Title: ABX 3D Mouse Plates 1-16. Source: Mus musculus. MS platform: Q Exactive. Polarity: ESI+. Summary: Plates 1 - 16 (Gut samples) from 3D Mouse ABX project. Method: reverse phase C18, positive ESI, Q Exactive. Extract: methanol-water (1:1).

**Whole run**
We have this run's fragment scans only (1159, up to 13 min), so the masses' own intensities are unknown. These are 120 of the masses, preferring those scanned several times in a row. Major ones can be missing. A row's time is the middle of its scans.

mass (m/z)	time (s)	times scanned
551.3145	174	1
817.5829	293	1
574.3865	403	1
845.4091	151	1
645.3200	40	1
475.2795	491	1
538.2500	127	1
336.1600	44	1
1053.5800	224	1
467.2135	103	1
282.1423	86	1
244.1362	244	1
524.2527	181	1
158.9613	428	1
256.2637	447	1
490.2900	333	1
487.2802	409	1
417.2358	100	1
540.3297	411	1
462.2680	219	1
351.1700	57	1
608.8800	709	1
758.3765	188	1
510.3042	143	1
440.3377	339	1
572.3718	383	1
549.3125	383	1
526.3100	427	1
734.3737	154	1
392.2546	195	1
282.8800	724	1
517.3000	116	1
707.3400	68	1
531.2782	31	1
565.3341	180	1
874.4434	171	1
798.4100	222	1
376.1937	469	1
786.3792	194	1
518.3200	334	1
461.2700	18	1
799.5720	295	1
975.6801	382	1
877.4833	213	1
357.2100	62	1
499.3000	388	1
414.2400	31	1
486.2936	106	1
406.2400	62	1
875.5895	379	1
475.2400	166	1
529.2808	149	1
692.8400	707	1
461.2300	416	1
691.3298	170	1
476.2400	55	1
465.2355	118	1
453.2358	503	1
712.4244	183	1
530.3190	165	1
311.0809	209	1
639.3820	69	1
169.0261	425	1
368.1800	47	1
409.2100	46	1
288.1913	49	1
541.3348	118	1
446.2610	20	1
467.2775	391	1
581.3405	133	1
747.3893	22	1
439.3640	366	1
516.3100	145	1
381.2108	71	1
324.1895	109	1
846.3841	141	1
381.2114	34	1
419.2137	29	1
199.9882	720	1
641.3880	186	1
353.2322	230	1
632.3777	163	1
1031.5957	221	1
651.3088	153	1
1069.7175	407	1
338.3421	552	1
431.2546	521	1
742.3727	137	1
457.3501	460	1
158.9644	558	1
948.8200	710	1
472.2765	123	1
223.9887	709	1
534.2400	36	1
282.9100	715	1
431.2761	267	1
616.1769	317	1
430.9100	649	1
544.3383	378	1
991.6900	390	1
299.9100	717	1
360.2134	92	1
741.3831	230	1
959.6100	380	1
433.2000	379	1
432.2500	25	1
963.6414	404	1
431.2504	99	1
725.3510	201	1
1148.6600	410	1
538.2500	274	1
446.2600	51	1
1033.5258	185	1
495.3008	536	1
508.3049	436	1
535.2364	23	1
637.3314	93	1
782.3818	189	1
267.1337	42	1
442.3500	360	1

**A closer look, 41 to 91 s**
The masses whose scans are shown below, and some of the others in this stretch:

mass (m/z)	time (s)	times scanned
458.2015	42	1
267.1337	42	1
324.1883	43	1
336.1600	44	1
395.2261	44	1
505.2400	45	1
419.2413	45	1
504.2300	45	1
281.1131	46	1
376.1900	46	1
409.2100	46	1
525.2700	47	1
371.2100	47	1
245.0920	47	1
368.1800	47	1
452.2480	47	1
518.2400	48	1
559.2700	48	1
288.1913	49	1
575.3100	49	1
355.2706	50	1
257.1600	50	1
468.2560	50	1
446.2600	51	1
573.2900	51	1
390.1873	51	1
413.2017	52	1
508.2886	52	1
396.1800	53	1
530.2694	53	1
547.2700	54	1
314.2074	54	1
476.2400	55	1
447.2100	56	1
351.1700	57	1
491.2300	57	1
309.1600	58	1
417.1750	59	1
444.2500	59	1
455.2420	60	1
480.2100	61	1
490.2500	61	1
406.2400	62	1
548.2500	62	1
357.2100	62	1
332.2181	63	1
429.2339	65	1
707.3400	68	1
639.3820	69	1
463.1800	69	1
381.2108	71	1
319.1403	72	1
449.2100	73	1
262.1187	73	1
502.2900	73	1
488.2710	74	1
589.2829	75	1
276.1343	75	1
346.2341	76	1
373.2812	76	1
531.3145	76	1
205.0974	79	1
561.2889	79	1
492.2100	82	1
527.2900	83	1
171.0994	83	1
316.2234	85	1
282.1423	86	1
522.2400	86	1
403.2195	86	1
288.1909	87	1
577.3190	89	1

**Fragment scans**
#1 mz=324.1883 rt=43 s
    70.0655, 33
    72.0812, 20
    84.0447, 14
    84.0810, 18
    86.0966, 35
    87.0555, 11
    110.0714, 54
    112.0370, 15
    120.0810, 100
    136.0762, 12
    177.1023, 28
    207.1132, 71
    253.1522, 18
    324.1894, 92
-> Tentative composition C14H27N3NaO4+.
Peak assignments: 70.0655 = C4H8N+ | 72.0812 = C4H10N+ | 84.0447 = C4H6NO+ | 84.0810 = C5H10N+ | 86.0966 = C5H12N+ | 87.0555 = C3H7N2O+ | 110.0714 = C5H8N3+ | 112.0370 = C3H7NNaO2+ | 120.0810 = C8H10N+ | 136.0762 = C8H10NO+ | 177.1023 = C10H13N2O+ | 207.1132 = C11H15N2O2+ | 253.1522 = C11H22N2NaO3+ | 324.1894 = precursor

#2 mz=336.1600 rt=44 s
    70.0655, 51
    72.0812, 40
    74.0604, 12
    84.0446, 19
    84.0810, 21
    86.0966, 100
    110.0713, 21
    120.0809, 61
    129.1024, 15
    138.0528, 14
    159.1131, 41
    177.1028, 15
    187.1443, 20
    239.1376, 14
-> Tentative composition C13H26N3O5S+. This scan alone may not settle the call.
Candidates for C13H25N3O5S [M+H]+, with the chance of each: Val-Ser-Met, CSCCC(NC(=O)C(CO)NC(=O)C(N)C(C)C)C(=O)O 26% | other 74%
Peak assignments: 70.0655 = C4H8N+ | 72.0812 = C4H10N+ | 74.0604 = C3H8NO+ | 84.0446 = C4H6NO+ | 84.0810 = C5H10N+ | 86.0966 = C5H12N+ | 110.0713 = C5H8N3+ | 120.0809 = C8H10N+ | 159.1131 = C7H15N2O2+ | 177.1028 = C10H13N2O+ | 187.1443 = C9H19N2O2+

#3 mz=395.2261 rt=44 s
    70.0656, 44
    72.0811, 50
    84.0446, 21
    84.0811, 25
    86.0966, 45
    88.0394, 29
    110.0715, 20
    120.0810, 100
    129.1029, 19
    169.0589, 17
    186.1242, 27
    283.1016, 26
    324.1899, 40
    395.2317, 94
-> Low-mass fragments fit 120.0810 C8H10N+, 110.0715 C5H8N3+, 88.0394 C3H6NO2+, 86.0966 C5H12N+, 84.0811 C5H10N+, 84.0446 C4H6NO+, 72.0811 C4H10N+, 70.0656 C4H8N+. Possible markers: 120.0810 (phenylalanine immonium), 110.0715 (histidine immonium), 86.0966 (leucine or isoleucine immonium).

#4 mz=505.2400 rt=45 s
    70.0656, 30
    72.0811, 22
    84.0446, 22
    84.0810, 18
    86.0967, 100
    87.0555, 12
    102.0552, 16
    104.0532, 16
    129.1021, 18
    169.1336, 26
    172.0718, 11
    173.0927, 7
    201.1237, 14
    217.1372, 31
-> Tentative composition C23H33N6O7+. This scan alone may not settle the call.
Peak assignments: 70.0656 = C4H8N+ | 72.0811 = C4H10N+ | 84.0446 = C4H6NO+ | 84.0810 = C5H10N+ | 86.0967 = C5H12N+ | 87.0555 = C3H7N2O+ | 102.0552 = C4H8NO2+ | 169.1336 = C9H17N2O+ | 172.0718 = C6H10N3O3+ | 173.0927 = C7H13N2O3+ | 201.1237 = C9H17N2O3+

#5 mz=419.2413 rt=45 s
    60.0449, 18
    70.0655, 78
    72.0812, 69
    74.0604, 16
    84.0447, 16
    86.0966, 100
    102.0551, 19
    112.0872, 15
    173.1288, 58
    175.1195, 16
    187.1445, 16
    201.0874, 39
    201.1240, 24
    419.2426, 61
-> Tentative composition C20H31N6O4+. This scan alone may not settle the call.
Candidates for C20H30N6O4 [M+H]+, with the chance of each: Pro-Arg-Phe, NC(N)=NCCCC(NC(=O)C1CCCN1)C(=O)NC(Cc1ccccc1)C(=O)O 12% | other 88%
Peak assignments: 60.0449 = C2H6NO+ | 70.0655 = C4H8N+ | 72.0812 = C4H10N+ | 74.0604 = C3H8NO+ | 84.0447 = C4H6NO+ | 86.0966 = C5H12N+ | 102.0551 = C4H8NO2+ | 112.0872 = C5H10N3+ | 173.1288 = C8H17N2O2+ | 175.1195 = C6H15N4O2+ | 187.1445 = C9H19N2O2+ | 201.0874 = C8H13N2O4+ | 201.1240 = C9H17N2O3+ | 419.2426 = precursor

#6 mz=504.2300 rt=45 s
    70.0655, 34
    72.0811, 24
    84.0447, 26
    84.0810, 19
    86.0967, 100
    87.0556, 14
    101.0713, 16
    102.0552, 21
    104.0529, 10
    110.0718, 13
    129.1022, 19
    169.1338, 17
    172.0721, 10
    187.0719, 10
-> Tentative composition C20H34N5O10+.
Peak assignments: 70.0655 = C4H8N+ | 72.0811 = C4H10N+ | 84.0447 = C4H6NO+ | 84.0810 = C5H10N+ | 86.0967 = C5H12N+ | 87.0556 = C3H7N2O+ | 101.0713 = C4H9N2O+ | 102.0552 = C4H8NO2+ | 110.0718 = C5H8N3+ | 169.1338 = C9H17N2O+ | 172.0721 = C6H10N3O3+ | 187.0719 = C7H11N2O4+

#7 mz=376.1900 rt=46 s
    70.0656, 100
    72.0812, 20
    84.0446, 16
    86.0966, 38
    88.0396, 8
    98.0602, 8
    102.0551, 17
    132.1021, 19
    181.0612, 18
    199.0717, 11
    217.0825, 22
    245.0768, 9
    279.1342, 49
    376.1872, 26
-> Low-mass fragments fit 132.1021 C6H14NO2+, 102.0551 C4H8NO2+, 98.0602 C5H8NO+, 88.0396 C3H6NO2+, 86.0966 C5H12N+, 84.0446 C4H6NO+, 72.0812 C4H10N+, 70.0656 C4H8N+. Possible markers: 86.0966 (leucine or isoleucine immonium), 84.0446 (glutamate or glutamine fragment), 70.0656 (proline immonium). Tentative formulas, best first: C16H30N3O5S+ 0.44.

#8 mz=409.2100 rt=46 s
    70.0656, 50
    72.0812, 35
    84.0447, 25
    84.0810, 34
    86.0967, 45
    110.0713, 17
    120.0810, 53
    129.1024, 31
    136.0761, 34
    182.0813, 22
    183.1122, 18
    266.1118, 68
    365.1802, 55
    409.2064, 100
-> Tentative composition C19H29N4O6+. The call may need more than this one scan.
Peak assignments: 70.0656 = C4H8N+ | 72.0812 = C4H10N+ | 84.0447 = C4H6NO+ | 84.0810 = C5H10N+ | 86.0967 = C5H12N+ | 110.0713 = C5H8N3+ | 120.0810 = C8H10N+ | 136.0761 = C8H10NO+ | 182.0813 = C9H12NO3+ | 183.1122 = C9H15N2O2+ | 409.2064 = precursor

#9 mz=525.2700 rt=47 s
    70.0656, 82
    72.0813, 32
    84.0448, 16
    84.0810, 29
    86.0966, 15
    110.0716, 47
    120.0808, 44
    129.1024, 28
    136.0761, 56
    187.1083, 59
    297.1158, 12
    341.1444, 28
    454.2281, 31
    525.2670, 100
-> Low-mass fragments fit 136.0761 C8H10NO+, 120.0808 C8H10N+, 110.0716 C5H8N3+, 86.0966 C5H12N+, 84.0810 C5H10N+, 84.0448 C4H6NO+, 72.0813 C4H10N+, 70.0656 C4H8N+. Possible markers: 136.0761 (tyrosine immonium), 120.0808 (phenylalanine immonium), 110.0716 (histidine immonium).

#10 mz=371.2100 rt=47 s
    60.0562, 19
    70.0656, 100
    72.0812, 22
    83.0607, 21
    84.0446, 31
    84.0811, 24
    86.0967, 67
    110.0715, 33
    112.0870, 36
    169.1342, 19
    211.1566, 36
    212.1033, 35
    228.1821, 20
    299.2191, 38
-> Low-mass fragments fit 169.1342 C9H17N2O+, 112.0870 C5H10N3+, 110.0715 C5H8N3+, 86.0967 C5H12N+, 84.0811 C5H10N+, 84.0446 C4H6NO+, 83.0607 C4H7N2+, 72.0812 C4H10N+, 70.0656 C4H8N+. Possible markers: 110.0715 (histidine immonium), 86.0967 (leucine or isoleucine immonium), 84.0811 (lysine or pipecolate immonium).

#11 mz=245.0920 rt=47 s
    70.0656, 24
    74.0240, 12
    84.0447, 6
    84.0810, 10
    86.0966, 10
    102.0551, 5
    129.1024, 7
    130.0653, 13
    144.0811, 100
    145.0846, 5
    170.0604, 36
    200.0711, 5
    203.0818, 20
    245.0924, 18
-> Tentative composition C13H13N2O3+. This scan alone may not settle the call.
Candidates for C13H12N2O3 [M+H]+, with the chance of each: 2-[2-(1H-indol-3-yl)-4-oxoazetidin-1-yl]acetic acid, O=C(O)CN1C(=O)CC1c1c[nH]c2ccccc12 8% | O=Cn1c2c(c3ccccc31)CC(C(=O)O)NC2 6% | other 86%
Peak assignments: 70.0656 = C4H8N+ | 74.0240 = C2H4NO2+ | 84.0447 = C4H6NO+ | 102.0551 = C4H8NO2+ | 130.0653 = C9H8N+ | 144.0811 = C10H10N+ | 170.0604 = C11H8NO+ | 200.0711 = C12H10NO2+ | 203.0818 = C11H11N2O2+ | 245.0924 = precursor

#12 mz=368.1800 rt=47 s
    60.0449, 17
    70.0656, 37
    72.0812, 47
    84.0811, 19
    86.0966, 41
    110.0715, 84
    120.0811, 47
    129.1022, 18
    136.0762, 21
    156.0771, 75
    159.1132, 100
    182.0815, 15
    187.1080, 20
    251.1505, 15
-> Low-mass fragments fit 159.1132 C7H15N2O2+, 156.0771 C6H10N3O2+, 136.0762 C8H10NO+, 120.0811 C8H10N+, 110.0715 C5H8N3+, 86.0966 C5H12N+, 84.0811 C5H10N+, 72.0812 C4H10N+, 70.0656 C4H8N+, 60.0449 C2H6NO+. Possible markers: 136.0762 (tyrosine immonium), 120.0811 (phenylalanine immonium), 110.0715 (histidine immonium).

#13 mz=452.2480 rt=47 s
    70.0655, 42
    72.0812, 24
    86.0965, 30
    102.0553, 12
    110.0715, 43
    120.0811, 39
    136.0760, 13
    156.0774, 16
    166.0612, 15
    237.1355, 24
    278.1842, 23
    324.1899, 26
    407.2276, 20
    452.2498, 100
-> Ion C19H35N5NaO6+, likely [M+Na]+ of C19H35N5O6; structure open.
Peak assignments: 70.0655 = C4H8N+ | 72.0812 = C4H10N+ | 86.0965 = C5H12N+ | 102.0553 = C4H8NO2+ | 110.0715 = C5H8N3+ | 120.0811 = C8H10N+ | 136.0760 = C8H10NO+ | 156.0774 = C6H10N3O2+ | 166.0612 = C7H8N3O2+ | 237.1355 = C11H17N4O2+ | 278.1842 = C13H25N3NaO2+ | 324.1899 = C14H27N3NaO4+ | 407.2276 = C18H32N4NaO5+ | 452.2498 = precursor

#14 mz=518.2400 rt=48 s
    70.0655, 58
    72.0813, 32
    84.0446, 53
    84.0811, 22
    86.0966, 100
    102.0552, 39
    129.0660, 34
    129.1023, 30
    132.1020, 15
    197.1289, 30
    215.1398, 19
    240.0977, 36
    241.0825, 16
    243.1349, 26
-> Low-mass fragments fit 132.1020 C6H14NO2+, 129.0660 C5H9N2O2+, 102.0552 C4H8NO2+, 86.0966 C5H12N+, 84.0811 C5H10N+, 84.0446 C4H6NO+, 72.0813 C4H10N+, 70.0655 C4H8N+. Possible markers: 86.0966 (leucine or isoleucine immonium), 84.0811 (lysine or pipecolate immonium), 84.0446 (glutamate or glutamine fragment). Tentative formulas, best first: C28H32N5O5+ 0.10.

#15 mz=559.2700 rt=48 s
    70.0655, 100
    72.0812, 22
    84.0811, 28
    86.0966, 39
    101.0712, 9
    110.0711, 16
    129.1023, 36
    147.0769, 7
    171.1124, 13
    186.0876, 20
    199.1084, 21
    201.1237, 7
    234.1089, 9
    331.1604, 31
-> Tentative composition C23H39N6O10+.
Peak assignments: 70.0655 = C4H8N+ | 72.0812 = C4H10N+ | 84.0811 = C5H10N+ | 86.0966 = C5H12N+ | 101.0712 = C4H9N2O+ | 110.0711 = C5H8N3+ | 147.0769 = C5H11N2O3+ | 171.1124 = C8H15N2O2+ | 186.0876 = C7H12N3O3+ | 199.1084 = C9H15N2O3+ | 201.1237 = C9H17N2O3+ | 234.1089 = C8H16N3O5+

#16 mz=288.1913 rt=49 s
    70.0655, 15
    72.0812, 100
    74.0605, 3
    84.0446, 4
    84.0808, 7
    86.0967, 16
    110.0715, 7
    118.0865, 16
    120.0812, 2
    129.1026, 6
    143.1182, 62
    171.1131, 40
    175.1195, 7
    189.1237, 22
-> [M+H]+ of C13H25N3O4; a weak lead is Val-Ala-Val, CC(NC(=O)C(N)C(C)C)C(=O)NC(C(=O)O)C(C)C or something close to it.
Peak assignments: 70.0655 = C4H8N+ | 72.0812 = C4H10N+ | 84.0446 = C4H6NO+ | 84.0808 = C5H10N+ | 86.0967 = C5H12N+ | 110.0715 = C5H8N3+ | 118.0865 = C5H12NO2+ | 143.1182 = C7H15N2O+ | 171.1131 = C8H15N2O2+ | 189.1237 = C8H17N2O3+

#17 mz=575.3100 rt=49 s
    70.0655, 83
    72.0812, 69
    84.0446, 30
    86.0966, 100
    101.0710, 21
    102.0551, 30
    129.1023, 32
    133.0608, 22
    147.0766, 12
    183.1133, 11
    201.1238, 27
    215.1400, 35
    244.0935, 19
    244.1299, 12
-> Low-mass fragments fit 147.0766 C5H11N2O3+, 102.0551 C4H8NO2+, 101.0710 C4H9N2O+, 86.0966 C5H12N+, 84.0446 C4H6NO+, 72.0812 C4H10N+, 70.0655 C4H8N+. Possible markers: 86.0966 (leucine or isoleucine immonium), 84.0446 (glutamate or glutamine fragment), 70.0655 (proline immonium).

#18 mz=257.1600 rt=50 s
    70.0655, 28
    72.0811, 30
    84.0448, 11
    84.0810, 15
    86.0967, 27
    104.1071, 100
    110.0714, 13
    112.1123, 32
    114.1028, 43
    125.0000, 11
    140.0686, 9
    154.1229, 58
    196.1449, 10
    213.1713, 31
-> Ion C11H21N4O3+, likely [M+H]+ of C11H20N4O3; structure open.
Peak assignments: 70.0655 = C4H8N+ | 72.0811 = C4H10N+ | 84.0448 = C4H6NO+ | 84.0810 = C5H10N+ | 86.0967 = C5H12N+ | 104.1071 = C5H14NO+ | 110.0714 = C5H8N3+ | 112.1123 = C7H14N+ | 114.1028 = C5H12N3+ | 154.1229 = C9H16NO+ | 196.1449 = C10H18N3O+ | 213.1713 = C10H21N4O+

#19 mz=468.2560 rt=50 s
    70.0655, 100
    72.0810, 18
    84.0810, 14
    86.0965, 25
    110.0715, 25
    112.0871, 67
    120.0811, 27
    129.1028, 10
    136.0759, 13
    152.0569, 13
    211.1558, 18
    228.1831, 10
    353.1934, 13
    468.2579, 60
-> Low-mass fragments fit 136.0759 C8H10NO+, 120.0811 C8H10N+, 112.0871 C5H10N3+, 110.0715 C5H8N3+, 86.0965 C5H12N+, 84.0810 C5H10N+, 72.0810 C4H10N+, 70.0655 C4H8N+. Possible markers: 120.0811 (phenylalanine immonium), 110.0715 (histidine immonium), 86.0965 (leucine or isoleucine immonium).

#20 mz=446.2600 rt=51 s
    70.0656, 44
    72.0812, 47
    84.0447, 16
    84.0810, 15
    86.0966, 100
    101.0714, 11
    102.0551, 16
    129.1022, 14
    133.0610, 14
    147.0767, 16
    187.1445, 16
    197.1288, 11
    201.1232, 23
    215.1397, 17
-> Ion C19H36N5O7+, likely [M+H]+ of C19H35N5O7; structure open. This scan alone may not settle the call.
Candidates for C19H35N5O7 [M+H]+, with the chance of each: CC(C)CC(NC(=O)C(CO)NC(=O)C(CCC(N)=O)NC(=O)C(N)C(C)C)C(=O)O (in silico) 8% | CCC(C)C(NC(=O)C(CO)NC(=O)C(CCC(N)=O)NC(=O)C(N)C(C)C)C(=O)O (in silico) 4% | other 88%
Peak assignments: 70.0656 = C4H8N+ | 72.0812 = C4H10N+ | 84.0447 = C4H6NO+ | 84.0810 = C5H10N+ | 86.0966 = C5H12N+ | 101.0714 = C4H9N2O+ | 102.0551 = C4H8NO2+ | 133.0610 = C4H9N2O3+ | 147.0767 = C5H11N2O3+ | 187.1445 = C9H19N2O2+ | 197.1288 = C10H17N2O2+ | 201.1232 = C9H17N2O3+ | 215.1397 = C10H19N2O3+

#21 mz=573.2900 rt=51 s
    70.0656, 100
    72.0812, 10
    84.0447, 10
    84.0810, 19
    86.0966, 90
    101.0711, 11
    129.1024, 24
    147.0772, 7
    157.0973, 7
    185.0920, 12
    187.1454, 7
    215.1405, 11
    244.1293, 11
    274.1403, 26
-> Low-mass fragments fit 157.0973 C7H13N2O2+, 147.0772 C5H11N2O3+, 101.0711 C4H9N2O+, 86.0966 C5H12N+, 84.0810 C5H10N+, 84.0447 C4H6NO+, 72.0812 C4H10N+, 70.0656 C4H8N+. Possible markers: 86.0966 (leucine or isoleucine immonium), 84.0810 (lysine or pipecolate immonium), 70.0656 (proline immonium).

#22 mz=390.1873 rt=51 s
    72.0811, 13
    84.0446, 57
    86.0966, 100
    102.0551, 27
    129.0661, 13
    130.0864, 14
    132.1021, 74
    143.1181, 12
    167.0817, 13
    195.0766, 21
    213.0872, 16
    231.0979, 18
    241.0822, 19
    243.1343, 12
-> [M+H]+ of C16H27N3O8; a weak lead is Glu-Glu-Ile, CCC(C)C(NC(=O)C(CCC(=O)O)NC(=O)C(N)CCC(=O)O)C(=O)O or something close to it. Class: Polypeptides.
Candidates for C16H27N3O8 [M+H]+, with the chance of each: Glu-Glu-Ile, CCC(C)C(NC(=O)C(CCC(=O)O)NC(=O)C(N)CCC(=O)O)C(=O)O 12% | Glu-Glu-Leu, CC(C)CC(NC(=O)C(CCC(=O)O)NC(=O)C(N)CCC(=O)O)C(=O)O 8% | other 80%
Peak assignments: 72.0811 = C4H10N+ | 84.0446 = C4H6NO+ | 86.0966 = C5H12N+ | 102.0551 = C4H8NO2+ | 129.0661 = C5H9N2O2+ | 130.0864 = C6H12NO2+ | 132.1021 = C6H14NO2+ | 143.1181 = C7H15N2O+ | 167.0817 = C8H11N2O2+ | 195.0766 = C9H11N2O3+ | 213.0872 = C9H13N2O4+ | 231.0979 = C9H15N2O5+ | 241.0822 = C10H13N2O5+ | 243.1343 = C11H19N2O4+

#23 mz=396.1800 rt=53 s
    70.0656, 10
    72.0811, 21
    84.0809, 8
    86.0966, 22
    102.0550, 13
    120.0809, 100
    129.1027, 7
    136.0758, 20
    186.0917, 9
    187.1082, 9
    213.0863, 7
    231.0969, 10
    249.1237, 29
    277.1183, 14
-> Tentative composition C15H30N3O7S+. Another ion of the same compound would help confirm this.
Peak assignments: 70.0656 = C4H8N+ | 72.0811 = C4H10N+ | 84.0809 = C5H10N+ | 86.0966 = C5H12N+ | 102.0550 = C4H8NO2+ | 120.0809 = C8H10N+ | 136.0758 = C8H10NO+ | 186.0917 = C12H12NO+ | 187.1082 = C8H15N2O3+ | 249.1237 = C13H17N2O3+ | 277.1183 = C14H17N2O4+

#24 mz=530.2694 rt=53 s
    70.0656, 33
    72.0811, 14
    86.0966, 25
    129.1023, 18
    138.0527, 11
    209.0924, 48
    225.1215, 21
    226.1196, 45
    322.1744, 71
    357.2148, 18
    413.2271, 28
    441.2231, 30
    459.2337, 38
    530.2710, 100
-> Ion C23H37N7NaO6+, likely [M+Na]+ of C23H37N7O6; structure open.
Candidates for C23H37N7O6 [M+Na]+, with the chance of each: CC(C)CC(NC(=O)C(C)N)C(=O)N1CCCC1C(=O)NC(Cc1c[nH]cn1)C(=O)NC(C)C(=O)O 7% | CCC(C)C(N)C(=O)NC(C)C(=O)N1CCCC1C(=O)NC(Cc1cnc[nH]1)C(=O)NC(C)C(=O)O (in silico) 4% | CCC(C)C(NC(=O)C1CCCN1C(=O)C(C)NC(=O)C(N)Cc1cnc[nH]1)C(=O)NC(C)C(=O)O (in silico) 3% | other 86%
Peak assignments: 70.0656 = C4H8N+ | 72.0811 = C4H10N+ | 86.0966 = C5H12N+ | 209.0924 = C10H13N2O3+ | 225.1215 = C9H18N2NaO3+ | 226.1196 = C10H16N3O3+ | 413.2271 = C19H30N6NaO3+ | 441.2231 = C20H30N6NaO4+ | 459.2337 = C20H32N6NaO5+ | 530.2710 = precursor

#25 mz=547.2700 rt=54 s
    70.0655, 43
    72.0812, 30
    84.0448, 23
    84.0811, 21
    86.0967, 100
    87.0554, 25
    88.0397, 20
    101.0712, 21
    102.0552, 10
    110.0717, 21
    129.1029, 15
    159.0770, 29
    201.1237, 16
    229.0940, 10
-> Low-mass fragments fit 159.0770 C6H11N2O3+, 110.0717 C5H8N3+, 102.0552 C4H8NO2+, 101.0712 C4H9N2O+, 88.0397 C3H6NO2+, 87.0554 C3H7N2O+, 86.0967 C5H12N+, 84.0811 C5H10N+, 84.0448 C4H6NO+, 72.0812 C4H10N+, 70.0655 C4H8N+. Possible markers: 110.0717 (histidine immonium), 86.0967 (leucine or isoleucine immonium), 84.0811 (lysine or pipecolate immonium).

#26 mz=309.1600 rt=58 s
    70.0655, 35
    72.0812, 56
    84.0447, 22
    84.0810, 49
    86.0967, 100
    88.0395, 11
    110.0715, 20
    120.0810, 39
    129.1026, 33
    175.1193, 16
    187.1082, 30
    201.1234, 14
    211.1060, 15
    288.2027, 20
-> Low-mass fragments fit 120.0810 C8H10N+, 110.0715 C5H8N3+, 88.0395 C3H6NO2+, 86.0967 C5H12N+, 84.0810 C5H10N+, 84.0447 C4H6NO+, 72.0812 C4H10N+, 70.0655 C4H8N+. Possible markers: 120.0810 (phenylalanine immonium), 110.0715 (histidine immonium), 86.0967 (leucine or isoleucine immonium). Tentative formulas, best first: C19H21N2O2+ 0.37.

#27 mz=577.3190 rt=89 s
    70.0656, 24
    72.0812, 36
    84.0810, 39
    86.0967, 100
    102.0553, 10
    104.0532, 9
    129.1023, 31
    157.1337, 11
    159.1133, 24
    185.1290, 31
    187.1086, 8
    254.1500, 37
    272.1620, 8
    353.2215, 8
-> Low-mass fragments fit 159.1133 C7H15N2O2+, 157.1337 C8H17N2O+, 102.0553 C4H8NO2+, 86.0967 C5H12N+, 84.0810 C5H10N+, 72.0812 C4H10N+, 70.0656 C4H8N+. Possible markers: 86.0967 (leucine or isoleucine immonium), 84.0810 (lysine or pipecolate immonium), 70.0656 (proline immonium). Tentative formulas, best first: C24H45N6O10+ 0.30.

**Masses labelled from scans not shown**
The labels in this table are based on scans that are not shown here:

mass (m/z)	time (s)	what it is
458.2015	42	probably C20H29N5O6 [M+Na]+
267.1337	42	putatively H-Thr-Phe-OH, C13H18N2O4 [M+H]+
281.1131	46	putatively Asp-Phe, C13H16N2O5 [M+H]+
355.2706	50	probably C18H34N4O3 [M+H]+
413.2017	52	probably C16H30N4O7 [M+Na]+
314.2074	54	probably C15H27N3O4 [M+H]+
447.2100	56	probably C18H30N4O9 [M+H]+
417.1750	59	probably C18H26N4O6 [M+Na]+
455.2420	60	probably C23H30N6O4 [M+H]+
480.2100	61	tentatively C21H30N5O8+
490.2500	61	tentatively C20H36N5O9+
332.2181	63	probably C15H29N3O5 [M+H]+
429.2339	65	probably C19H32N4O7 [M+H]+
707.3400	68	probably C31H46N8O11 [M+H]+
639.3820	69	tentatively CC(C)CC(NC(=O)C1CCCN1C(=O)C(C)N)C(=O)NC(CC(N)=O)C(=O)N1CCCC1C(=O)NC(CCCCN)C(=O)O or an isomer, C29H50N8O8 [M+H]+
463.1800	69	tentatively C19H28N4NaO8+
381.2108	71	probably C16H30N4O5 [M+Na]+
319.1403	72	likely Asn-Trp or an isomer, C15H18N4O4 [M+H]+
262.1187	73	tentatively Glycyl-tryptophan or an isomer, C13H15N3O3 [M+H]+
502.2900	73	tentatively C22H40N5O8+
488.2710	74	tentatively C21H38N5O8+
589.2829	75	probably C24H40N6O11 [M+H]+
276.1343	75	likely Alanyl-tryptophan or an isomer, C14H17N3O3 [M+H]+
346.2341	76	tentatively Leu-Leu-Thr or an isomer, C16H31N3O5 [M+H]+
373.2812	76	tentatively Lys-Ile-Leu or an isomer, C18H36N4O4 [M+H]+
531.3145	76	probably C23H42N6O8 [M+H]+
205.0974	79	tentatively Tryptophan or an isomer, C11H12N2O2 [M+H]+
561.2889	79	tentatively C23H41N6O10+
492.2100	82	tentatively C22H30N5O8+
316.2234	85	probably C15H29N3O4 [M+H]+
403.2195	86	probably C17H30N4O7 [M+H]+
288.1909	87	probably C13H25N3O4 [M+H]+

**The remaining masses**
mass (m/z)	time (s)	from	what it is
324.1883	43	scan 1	tentatively C14H27N3NaO4+
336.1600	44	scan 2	tentatively C13H26N3O5S+
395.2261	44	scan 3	unknown
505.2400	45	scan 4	tentatively C23H33N6O7+
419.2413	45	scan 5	tentatively C20H31N6O4+
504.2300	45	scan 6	tentatively C20H34N5O10+
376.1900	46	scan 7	unknown
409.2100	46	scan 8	tentatively C19H29N4O6+
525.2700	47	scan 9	unknown
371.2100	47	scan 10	unknown
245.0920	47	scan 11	tentatively C13H13N2O3+
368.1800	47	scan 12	unknown
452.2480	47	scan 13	probably C19H35N5O6 [M+Na]+
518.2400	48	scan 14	unknown
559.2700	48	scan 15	tentatively C23H39N6O10+
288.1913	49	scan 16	tentatively Val-Ala-Val or an isomer, C13H25N3O4 [M+H]+
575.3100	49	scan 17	unknown
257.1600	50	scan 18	probably C11H20N4O3 [M+H]+
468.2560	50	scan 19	unknown
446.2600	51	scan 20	probably C19H35N5O7 [M+H]+
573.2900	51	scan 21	unknown
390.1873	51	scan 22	tentatively Glu-Glu-Ile or an isomer, C16H27N3O8 [M+H]+
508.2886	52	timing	probably [M+H]+ of the molecule that gives 530.2694 (C23H37N7O6)
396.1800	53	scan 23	tentatively C15H30N3O7S+
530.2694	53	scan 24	probably C23H37N7O6 [M+Na]+
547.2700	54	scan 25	unknown
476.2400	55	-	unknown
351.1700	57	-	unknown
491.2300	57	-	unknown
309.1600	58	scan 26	unknown
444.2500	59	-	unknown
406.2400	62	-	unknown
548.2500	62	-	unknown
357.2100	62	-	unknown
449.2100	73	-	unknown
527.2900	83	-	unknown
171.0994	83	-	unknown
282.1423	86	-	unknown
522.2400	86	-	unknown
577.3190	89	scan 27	unknown

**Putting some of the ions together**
- At 53 s, 2 masses probably come from one molecule, C23H37N7O6: 530.2694 [M+Na]+ and 508.2886 [M+H]+.